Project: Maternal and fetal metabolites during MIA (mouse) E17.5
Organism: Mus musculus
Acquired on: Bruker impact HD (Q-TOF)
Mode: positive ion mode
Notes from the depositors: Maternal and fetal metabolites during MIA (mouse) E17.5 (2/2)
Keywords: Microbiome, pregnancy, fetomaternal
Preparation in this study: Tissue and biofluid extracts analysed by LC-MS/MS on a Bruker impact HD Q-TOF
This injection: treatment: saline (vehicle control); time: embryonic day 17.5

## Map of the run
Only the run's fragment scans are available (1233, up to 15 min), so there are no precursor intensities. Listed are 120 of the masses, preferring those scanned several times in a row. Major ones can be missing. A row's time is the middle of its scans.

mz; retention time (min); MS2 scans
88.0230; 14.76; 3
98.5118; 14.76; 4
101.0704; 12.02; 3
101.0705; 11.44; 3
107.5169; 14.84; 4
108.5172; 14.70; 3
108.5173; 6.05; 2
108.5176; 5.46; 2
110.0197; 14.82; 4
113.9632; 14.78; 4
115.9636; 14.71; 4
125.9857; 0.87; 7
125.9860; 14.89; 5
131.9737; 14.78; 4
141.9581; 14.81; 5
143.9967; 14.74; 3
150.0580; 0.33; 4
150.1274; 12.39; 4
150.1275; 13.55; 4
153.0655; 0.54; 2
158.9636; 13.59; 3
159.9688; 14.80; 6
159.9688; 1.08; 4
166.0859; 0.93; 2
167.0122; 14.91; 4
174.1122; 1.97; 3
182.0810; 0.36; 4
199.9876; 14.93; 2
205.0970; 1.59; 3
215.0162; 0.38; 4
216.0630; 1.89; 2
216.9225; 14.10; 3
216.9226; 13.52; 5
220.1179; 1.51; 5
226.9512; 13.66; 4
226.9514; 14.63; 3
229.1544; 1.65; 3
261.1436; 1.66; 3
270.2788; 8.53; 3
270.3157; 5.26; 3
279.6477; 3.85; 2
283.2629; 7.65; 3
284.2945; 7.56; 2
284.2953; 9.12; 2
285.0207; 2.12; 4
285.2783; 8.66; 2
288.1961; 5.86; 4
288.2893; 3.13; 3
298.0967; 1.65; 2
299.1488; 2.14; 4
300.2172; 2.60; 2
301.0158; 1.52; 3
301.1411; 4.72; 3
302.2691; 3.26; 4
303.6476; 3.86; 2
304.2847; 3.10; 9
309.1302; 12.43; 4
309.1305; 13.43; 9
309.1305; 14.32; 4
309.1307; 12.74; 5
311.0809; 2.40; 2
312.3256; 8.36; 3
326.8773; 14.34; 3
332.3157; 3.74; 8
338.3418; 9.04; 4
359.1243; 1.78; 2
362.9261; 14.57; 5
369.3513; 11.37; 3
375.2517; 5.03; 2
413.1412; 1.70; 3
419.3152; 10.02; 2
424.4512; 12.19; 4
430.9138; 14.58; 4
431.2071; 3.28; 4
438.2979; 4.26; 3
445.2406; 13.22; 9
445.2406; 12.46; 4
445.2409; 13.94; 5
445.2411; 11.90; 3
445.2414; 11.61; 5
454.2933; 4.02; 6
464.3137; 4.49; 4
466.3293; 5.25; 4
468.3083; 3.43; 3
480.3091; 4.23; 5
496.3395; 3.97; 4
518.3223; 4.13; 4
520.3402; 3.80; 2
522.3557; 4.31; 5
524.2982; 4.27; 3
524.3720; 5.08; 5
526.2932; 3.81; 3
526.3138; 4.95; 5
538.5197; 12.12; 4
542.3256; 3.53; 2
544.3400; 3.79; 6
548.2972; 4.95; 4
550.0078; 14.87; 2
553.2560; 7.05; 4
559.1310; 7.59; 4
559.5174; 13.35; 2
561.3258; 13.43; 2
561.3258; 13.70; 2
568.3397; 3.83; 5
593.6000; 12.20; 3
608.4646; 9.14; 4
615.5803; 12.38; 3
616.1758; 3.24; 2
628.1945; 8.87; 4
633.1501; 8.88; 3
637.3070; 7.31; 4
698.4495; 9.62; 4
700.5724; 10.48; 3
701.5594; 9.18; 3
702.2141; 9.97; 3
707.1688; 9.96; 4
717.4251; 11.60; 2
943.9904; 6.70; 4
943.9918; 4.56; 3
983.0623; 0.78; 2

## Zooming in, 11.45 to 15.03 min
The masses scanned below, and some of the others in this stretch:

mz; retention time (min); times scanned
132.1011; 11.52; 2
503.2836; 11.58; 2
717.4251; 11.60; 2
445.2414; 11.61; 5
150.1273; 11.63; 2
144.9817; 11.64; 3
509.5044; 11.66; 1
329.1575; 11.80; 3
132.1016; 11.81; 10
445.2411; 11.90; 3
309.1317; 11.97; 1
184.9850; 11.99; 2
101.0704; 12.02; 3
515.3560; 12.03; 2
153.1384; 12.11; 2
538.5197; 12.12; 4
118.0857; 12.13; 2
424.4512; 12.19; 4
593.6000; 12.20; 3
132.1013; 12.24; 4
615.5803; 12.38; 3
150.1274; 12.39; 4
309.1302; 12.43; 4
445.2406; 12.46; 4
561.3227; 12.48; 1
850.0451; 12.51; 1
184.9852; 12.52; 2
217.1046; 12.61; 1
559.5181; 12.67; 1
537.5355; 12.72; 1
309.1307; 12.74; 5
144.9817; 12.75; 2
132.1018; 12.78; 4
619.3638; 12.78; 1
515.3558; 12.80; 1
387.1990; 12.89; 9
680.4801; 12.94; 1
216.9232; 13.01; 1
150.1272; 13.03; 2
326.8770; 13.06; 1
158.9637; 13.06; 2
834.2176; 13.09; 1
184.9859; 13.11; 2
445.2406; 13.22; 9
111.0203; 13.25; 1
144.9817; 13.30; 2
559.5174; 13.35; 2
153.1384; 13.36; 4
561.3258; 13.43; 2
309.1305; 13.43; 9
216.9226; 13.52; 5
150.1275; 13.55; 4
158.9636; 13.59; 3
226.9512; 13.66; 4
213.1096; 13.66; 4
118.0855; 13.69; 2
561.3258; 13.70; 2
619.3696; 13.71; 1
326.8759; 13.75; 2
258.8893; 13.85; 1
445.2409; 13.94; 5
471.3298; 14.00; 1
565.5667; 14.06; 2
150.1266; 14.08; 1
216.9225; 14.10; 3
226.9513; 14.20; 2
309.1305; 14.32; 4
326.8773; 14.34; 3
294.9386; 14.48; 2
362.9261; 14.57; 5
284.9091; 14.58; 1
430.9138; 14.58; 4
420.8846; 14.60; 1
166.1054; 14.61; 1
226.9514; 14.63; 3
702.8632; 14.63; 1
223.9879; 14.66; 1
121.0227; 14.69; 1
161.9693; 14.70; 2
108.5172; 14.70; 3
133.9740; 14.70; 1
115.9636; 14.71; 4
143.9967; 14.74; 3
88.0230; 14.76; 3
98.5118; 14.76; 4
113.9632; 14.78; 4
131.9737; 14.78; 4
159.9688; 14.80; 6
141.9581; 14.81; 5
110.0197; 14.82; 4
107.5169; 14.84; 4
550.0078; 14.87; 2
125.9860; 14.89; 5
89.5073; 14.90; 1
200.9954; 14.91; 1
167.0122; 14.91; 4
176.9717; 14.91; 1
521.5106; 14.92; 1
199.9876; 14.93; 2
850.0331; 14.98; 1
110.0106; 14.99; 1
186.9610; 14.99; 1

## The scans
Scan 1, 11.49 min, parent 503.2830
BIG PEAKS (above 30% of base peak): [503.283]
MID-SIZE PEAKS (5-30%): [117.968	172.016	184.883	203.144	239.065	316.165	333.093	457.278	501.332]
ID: Neutral losses: CH2O2 to 457.278.

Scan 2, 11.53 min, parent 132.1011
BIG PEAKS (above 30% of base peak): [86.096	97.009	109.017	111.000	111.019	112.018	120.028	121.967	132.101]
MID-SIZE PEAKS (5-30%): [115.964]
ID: C6H14NO2+; most likely C6H13NO2 as [M+H]+. No structure assigned. Much of the strong signal is not assigned to this ion.

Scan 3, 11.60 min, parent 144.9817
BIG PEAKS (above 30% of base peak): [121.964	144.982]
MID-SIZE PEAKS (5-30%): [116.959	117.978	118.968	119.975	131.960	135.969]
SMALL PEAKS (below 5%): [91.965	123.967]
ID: Likely inorganic or metal-containing ion.

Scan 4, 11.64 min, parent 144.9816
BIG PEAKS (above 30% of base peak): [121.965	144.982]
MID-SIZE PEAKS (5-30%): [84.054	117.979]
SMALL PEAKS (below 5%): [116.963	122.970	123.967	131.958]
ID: Likely inorganic or metal-containing ion.

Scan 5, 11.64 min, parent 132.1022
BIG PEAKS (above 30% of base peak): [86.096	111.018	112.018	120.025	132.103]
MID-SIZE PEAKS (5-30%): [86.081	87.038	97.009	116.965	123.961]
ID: C6H14NO2+; most likely C6H13NO2 as [M+H]+. No structure assigned. Much of the strong signal is not assigned to this ion.

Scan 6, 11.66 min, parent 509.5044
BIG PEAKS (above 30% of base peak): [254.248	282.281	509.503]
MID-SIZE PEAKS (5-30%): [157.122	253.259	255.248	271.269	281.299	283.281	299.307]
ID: Best ion formula, uncertain: C32H65N2O2+.
Candidates for C32H64N2O2 [M+H]+, with the chance of each:
- N-[2-(tetradecanoylamino)ethyl]hexadecanamide, CCCCCCCCCCCCCCCC(=O)NCCNC(=O)CCCCCCCCCCCCC, p=0.14
- N-[4-(tetradecanoylamino)butyl]tetradecanamide, CCCCCCCCCCCCCC(=O)NCCCCNC(=O)CCCCCCCCCCCCC, p=0.04
- other, p=0.82
Peaks:
- 157.122: C9H17O2+
- 254.248: C16H32NO+
- 282.281: C18H36NO+
- 299.307: C18H39N2O+
- 509.503: precursor

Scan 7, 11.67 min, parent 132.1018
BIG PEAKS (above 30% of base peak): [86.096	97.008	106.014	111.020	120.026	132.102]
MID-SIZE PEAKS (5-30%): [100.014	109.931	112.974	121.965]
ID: Ion formula C6H14NO2+; adduct and structure open. Much of the strong signal is not assigned to this ion.

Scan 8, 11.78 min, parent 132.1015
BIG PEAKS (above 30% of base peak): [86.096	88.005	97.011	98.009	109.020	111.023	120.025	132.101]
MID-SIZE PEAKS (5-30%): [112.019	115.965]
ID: Ion formula C6H14NO2+; adduct and structure open. Much of the strong signal is not assigned to this ion.

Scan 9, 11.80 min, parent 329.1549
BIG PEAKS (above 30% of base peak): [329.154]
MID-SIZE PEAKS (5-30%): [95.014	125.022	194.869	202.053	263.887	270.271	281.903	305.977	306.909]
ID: No confident match or formula.

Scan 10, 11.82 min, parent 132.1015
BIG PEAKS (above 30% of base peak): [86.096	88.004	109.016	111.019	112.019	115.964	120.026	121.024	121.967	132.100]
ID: Neutral losses: CH2O2 to 86.096. Low-mass fragments fit 86.096 C5H12N+. Commonly read as 86.096 (leucine or isoleucine immonium), though other structures fit.

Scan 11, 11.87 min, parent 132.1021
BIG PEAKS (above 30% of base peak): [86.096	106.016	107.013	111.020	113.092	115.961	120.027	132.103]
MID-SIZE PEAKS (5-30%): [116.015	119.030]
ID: C6H14NO2+; most likely C6H13NO2 as [M+H]+. No structure assigned. Much of the strong signal is not assigned to this ion.

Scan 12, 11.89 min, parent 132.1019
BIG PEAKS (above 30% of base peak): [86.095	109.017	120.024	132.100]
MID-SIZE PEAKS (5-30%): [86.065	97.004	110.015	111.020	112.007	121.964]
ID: Neutral losses: CH2O2 to 86.095. Low-mass fragments fit 86.095 C5H12N+. Commonly read as 86.095 (leucine or isoleucine immonium), though other structures fit.

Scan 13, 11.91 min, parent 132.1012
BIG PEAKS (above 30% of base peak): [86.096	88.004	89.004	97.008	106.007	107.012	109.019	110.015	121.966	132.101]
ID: Best ion formula, uncertain: C6H14NO2+. A better scan would help confirm this. Much of the strong signal is not assigned to this ion.

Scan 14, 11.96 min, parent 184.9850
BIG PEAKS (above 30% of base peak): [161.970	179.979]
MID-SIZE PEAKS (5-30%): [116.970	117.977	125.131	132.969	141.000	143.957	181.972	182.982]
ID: Likely inorganic or metal-containing ion.

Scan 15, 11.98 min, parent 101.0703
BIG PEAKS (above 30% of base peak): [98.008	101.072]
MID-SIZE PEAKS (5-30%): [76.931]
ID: Best ion formula, uncertain: C4H9N2O+. A better scan would help confirm this.

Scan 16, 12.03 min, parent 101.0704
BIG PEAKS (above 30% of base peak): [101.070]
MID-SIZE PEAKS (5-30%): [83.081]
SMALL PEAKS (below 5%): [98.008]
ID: Best ion formula, uncertain: C4H9N2O+. A better scan would help confirm this.

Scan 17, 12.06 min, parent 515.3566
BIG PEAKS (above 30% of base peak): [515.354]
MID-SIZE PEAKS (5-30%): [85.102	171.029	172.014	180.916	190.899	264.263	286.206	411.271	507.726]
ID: Low-mass fragments fit 85.102 C6H13+.

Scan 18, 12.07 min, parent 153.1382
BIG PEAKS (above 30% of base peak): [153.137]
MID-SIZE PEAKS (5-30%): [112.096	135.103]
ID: Best ion formula, uncertain: C9H17N2+. A better scan would help confirm this.

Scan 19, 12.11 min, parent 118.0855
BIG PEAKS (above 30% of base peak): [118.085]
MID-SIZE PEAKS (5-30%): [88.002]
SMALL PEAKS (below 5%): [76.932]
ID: Ion formula C5H12NO2+; adduct and structure open. A better scan would help confirm this.

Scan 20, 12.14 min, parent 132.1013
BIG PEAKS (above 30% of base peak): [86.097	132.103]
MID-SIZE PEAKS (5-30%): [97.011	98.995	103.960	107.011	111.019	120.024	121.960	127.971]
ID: C6H14NO2+; most likely C6H13NO2 as [M+H]+. No structure assigned.

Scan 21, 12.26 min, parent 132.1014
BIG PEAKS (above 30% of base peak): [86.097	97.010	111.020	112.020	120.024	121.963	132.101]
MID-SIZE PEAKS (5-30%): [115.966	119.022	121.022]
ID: C6H14NO2+; most likely C6H13NO2 as [M+H]+. No structure assigned. Much of the strong signal is not assigned to this ion.

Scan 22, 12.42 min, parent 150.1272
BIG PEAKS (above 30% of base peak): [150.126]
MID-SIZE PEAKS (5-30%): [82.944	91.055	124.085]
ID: Best ion formula, uncertain: C10H16N+.

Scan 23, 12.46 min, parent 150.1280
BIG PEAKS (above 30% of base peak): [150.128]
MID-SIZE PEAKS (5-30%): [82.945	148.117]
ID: Best ion formula, uncertain: C10H16N+. A better scan would help confirm this.

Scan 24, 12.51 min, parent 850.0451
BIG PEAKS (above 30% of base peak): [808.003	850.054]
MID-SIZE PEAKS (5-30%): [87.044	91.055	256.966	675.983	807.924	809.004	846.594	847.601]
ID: Neutral losses: C3H6 to 808.003. Low-mass fragments fit 91.055 C7H7+, 87.044 C4H7O2+.

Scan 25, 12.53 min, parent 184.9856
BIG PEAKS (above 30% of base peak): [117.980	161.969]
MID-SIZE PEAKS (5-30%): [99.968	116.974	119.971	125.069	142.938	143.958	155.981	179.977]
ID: Likely inorganic or metal-containing ion.

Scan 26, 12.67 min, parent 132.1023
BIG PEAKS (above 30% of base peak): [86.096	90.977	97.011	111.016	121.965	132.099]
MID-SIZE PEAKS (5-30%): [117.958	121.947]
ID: Neutral losses: CH2O2 to 86.096. Low-mass fragments fit 86.096 C5H12N+. Commonly read as 86.096 (leucine or isoleucine immonium), though other structures fit.

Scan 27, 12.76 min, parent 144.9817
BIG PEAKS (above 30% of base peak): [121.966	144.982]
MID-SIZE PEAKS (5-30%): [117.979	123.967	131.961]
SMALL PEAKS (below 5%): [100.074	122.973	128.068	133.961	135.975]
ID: Likely inorganic or metal-containing ion.

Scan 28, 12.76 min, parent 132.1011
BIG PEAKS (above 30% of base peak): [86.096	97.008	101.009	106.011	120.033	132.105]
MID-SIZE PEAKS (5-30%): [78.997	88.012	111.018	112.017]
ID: Neutral losses: CH2O2 to 86.096. Low-mass fragments fit 86.096 C5H12N+. Commonly read as 86.096 (leucine or isoleucine immonium), though other structures fit.

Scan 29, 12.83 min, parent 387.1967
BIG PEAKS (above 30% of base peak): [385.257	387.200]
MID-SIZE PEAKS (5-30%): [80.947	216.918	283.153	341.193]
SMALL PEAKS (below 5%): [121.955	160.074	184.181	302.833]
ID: Neutral losses: CH2O2 to 341.193.

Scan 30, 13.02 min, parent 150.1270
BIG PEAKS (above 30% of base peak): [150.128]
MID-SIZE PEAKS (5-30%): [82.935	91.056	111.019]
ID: Ion formula C10H16N+; adduct and structure open. A better scan would help confirm this.

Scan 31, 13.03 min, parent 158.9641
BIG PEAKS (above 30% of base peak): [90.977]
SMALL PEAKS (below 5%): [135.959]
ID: Likely salt cluster ion. A better scan would help confirm this.

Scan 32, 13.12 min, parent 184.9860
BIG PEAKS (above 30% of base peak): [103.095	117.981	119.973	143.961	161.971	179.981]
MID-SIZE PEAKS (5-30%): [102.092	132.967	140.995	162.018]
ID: Likely inorganic or metal-containing ion.

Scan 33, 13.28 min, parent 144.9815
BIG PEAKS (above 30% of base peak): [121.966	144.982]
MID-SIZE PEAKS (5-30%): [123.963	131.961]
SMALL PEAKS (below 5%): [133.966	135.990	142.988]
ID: Likely inorganic or metal-containing ion.

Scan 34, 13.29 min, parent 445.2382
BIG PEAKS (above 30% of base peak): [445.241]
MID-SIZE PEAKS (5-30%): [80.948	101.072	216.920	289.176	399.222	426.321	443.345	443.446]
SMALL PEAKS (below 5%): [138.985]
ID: Low-mass fragments fit 101.072 C4H9N2O+.

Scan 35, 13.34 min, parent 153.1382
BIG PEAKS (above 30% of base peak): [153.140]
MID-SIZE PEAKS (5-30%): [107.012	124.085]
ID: Best ion formula, uncertain: C9H17N2+. A better scan would help confirm this.

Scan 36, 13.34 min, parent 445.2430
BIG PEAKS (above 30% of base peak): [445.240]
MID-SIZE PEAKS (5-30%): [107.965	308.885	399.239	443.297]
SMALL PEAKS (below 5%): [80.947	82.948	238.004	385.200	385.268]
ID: Neutral losses: CH2O2 to 399.239.

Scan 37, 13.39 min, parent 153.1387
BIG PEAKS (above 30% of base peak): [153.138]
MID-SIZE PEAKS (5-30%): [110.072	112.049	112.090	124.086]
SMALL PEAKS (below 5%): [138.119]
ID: Best ion formula, uncertain: C9H17N2+. A better scan would help confirm this.

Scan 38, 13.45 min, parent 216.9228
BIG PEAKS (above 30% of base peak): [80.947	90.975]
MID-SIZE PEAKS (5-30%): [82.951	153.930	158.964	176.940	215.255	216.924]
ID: Likely salt cluster ion: C2H2O4ClNa4+.

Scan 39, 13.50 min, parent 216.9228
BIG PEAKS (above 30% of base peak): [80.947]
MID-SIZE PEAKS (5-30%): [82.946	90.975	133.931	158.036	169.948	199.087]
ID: Likely salt cluster ion: C2O2ClF3Na3+. A better scan would help confirm this.

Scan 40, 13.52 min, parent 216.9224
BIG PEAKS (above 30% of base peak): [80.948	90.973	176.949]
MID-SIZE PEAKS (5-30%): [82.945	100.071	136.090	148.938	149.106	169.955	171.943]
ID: Likely salt cluster ion: C2O2ClF3Na3+.

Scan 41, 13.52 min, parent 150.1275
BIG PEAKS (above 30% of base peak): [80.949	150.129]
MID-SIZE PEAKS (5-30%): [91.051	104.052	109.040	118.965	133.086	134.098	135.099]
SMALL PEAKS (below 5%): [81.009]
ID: Best ion formula, uncertain: C10H16N+.

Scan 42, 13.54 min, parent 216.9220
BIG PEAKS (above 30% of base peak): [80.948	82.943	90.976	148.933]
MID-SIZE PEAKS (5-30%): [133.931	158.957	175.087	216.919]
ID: Likely salt cluster ion: C2O2ClF3Na3+.

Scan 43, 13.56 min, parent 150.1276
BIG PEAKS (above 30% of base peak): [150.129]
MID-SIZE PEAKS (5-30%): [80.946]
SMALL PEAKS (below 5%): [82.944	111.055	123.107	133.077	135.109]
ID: Best ion formula, uncertain: C10H16N+. A better scan would help confirm this.

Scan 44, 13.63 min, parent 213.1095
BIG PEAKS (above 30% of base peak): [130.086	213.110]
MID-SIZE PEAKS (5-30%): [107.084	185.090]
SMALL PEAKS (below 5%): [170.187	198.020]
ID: No annotation.

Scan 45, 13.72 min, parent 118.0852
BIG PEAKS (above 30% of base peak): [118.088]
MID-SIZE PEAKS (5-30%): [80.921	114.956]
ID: Best ion formula, uncertain: C5H12NO2+. A better scan would help confirm this.

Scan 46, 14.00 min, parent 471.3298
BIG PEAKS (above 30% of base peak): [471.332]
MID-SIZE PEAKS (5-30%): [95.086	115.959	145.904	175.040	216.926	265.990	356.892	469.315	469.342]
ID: Low-mass fragments fit 95.086 C7H11+.

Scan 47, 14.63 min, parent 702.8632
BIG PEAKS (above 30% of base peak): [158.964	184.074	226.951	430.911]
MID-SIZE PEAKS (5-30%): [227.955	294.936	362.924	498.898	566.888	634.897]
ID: Likely salt cluster ion. A better scan would help confirm this.

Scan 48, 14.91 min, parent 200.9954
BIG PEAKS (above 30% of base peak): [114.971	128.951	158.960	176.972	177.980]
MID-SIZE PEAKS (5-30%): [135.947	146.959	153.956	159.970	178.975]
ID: Likely inorganic or metal-containing ion.

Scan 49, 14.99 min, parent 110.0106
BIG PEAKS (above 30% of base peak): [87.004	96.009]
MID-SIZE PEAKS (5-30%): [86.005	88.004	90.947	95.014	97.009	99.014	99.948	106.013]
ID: Low-mass fragments fit 96.009 C4H2NO2+.

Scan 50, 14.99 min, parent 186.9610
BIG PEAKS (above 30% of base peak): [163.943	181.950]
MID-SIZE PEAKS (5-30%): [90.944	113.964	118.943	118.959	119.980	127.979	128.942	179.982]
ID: Likely inorganic or metal-containing ion. A better scan would help confirm this.

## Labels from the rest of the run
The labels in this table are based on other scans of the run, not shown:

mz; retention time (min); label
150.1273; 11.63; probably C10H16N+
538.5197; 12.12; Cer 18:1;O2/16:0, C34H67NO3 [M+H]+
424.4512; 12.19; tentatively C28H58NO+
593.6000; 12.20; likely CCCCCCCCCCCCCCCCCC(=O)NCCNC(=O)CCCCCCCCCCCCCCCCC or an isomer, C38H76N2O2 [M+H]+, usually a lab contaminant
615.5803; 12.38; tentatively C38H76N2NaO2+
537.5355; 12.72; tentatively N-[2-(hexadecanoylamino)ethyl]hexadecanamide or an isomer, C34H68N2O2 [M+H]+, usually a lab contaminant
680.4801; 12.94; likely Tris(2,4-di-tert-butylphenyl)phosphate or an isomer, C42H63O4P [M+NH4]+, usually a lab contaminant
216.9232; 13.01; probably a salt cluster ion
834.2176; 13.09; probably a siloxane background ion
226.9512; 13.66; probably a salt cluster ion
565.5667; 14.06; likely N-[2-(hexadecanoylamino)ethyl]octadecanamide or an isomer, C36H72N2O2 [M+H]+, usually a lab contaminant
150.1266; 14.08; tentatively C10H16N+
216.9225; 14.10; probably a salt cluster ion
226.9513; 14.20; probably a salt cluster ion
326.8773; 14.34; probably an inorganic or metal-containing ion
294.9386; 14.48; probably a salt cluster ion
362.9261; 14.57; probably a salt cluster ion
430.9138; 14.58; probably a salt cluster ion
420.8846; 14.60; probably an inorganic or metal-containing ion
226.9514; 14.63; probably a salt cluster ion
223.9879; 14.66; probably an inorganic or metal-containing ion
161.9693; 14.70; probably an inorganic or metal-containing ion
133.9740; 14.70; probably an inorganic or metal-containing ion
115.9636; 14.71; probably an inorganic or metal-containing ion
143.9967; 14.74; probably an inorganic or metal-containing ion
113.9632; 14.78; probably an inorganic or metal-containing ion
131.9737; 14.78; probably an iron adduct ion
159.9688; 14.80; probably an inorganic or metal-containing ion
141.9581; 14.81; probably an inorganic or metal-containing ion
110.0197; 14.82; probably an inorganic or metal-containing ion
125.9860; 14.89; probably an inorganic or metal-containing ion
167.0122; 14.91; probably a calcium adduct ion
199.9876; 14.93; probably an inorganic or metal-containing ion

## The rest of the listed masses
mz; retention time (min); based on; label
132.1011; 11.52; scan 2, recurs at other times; probably C6H13NO2 [M+H]+ (the spectrum may be mixed) (perhaps background, or a peak's tail)
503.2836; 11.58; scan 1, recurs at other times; unlabelled (perhaps background, or a peak's tail)
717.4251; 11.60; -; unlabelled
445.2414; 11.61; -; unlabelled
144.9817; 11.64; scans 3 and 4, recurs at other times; probably an inorganic or metal-containing ion (perhaps background, or a peak's tail)
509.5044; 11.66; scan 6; tentatively C32H65N2O2+
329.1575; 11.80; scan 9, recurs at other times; unlabelled (perhaps background, or a peak's tail)
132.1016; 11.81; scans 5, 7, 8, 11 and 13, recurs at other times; probably C6H13NO2 [M+H]+ (the spectrum may be mixed) (perhaps background, or a peak's tail)
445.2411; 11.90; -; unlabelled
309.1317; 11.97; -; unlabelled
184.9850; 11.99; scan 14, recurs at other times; probably an inorganic or metal-containing ion (perhaps background, or a peak's tail)
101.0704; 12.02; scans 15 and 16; tentatively C4H9N2O+
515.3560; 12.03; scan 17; unlabelled
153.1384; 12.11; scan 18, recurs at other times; tentatively C9H17N2+ (perhaps background, or a peak's tail)
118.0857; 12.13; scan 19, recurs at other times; probably C5H12NO2+ (perhaps background, or a peak's tail)
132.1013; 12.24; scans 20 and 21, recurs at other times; probably C6H13NO2 [M+H]+ (perhaps background, or a peak's tail)
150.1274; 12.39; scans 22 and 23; tentatively C10H16N+
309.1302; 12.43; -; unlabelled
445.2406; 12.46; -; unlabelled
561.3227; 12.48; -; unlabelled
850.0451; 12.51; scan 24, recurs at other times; unlabelled (perhaps background, or a peak's tail)
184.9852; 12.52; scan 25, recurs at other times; probably an inorganic or metal-containing ion (perhaps background, or a peak's tail)
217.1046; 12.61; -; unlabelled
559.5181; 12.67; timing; probably [M+Na]+ of the molecule that gives 537.5355 (tentatively N-[2-(hexadecanoylamino)ethyl]hexadecanamide or an isomer), usually a lab contaminant
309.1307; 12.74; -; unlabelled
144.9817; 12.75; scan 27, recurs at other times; probably an inorganic or metal-containing ion (perhaps background, or a peak's tail)
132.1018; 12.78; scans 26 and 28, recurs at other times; unlabelled (perhaps background, or a peak's tail)
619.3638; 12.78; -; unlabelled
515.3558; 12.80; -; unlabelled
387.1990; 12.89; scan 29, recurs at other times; unlabelled (perhaps background, or a peak's tail)
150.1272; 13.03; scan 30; probably C10H16N+
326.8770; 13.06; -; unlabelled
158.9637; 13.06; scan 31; probably a salt cluster ion
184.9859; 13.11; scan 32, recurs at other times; probably an inorganic or metal-containing ion (perhaps background, or a peak's tail)
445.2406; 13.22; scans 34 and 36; unlabelled
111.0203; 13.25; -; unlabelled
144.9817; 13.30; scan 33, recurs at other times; probably an inorganic or metal-containing ion (perhaps background, or a peak's tail)
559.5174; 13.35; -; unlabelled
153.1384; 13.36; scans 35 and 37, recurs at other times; tentatively C9H17N2+ (perhaps background, or a peak's tail)
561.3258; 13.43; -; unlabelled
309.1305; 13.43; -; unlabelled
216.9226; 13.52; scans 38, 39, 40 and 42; probably a salt cluster ion
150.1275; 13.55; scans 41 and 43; tentatively C10H16N+
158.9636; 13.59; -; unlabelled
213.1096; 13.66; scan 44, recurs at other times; unlabelled (perhaps background, or a peak's tail)
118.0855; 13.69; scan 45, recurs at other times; tentatively C5H12NO2+ (perhaps background, or a peak's tail)
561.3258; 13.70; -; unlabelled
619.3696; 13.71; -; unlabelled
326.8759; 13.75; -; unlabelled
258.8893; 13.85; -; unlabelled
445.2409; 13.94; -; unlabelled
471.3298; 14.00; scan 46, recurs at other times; unlabelled (perhaps background, or a peak's tail)
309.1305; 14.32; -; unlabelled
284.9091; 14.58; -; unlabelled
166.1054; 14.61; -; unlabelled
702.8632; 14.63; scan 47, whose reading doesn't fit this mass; unlabelled
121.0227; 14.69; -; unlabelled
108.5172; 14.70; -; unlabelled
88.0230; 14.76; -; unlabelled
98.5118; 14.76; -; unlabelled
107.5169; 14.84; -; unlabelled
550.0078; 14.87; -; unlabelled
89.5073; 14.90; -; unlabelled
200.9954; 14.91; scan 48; probably an inorganic or metal-containing ion
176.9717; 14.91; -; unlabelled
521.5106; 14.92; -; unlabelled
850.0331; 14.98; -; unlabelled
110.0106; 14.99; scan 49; unlabelled
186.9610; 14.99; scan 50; probably an inorganic or metal-containing ion

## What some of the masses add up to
- At 12.72 min, 2 masses probably come from one molecule, tentatively N-[2-(hexadecanoylamino)ethyl]hexadecanamide or an isomer (C34H68N2O2), usually a lab contaminant: 537.5355 [M+H]+ and 559.5181 [M+Na]+.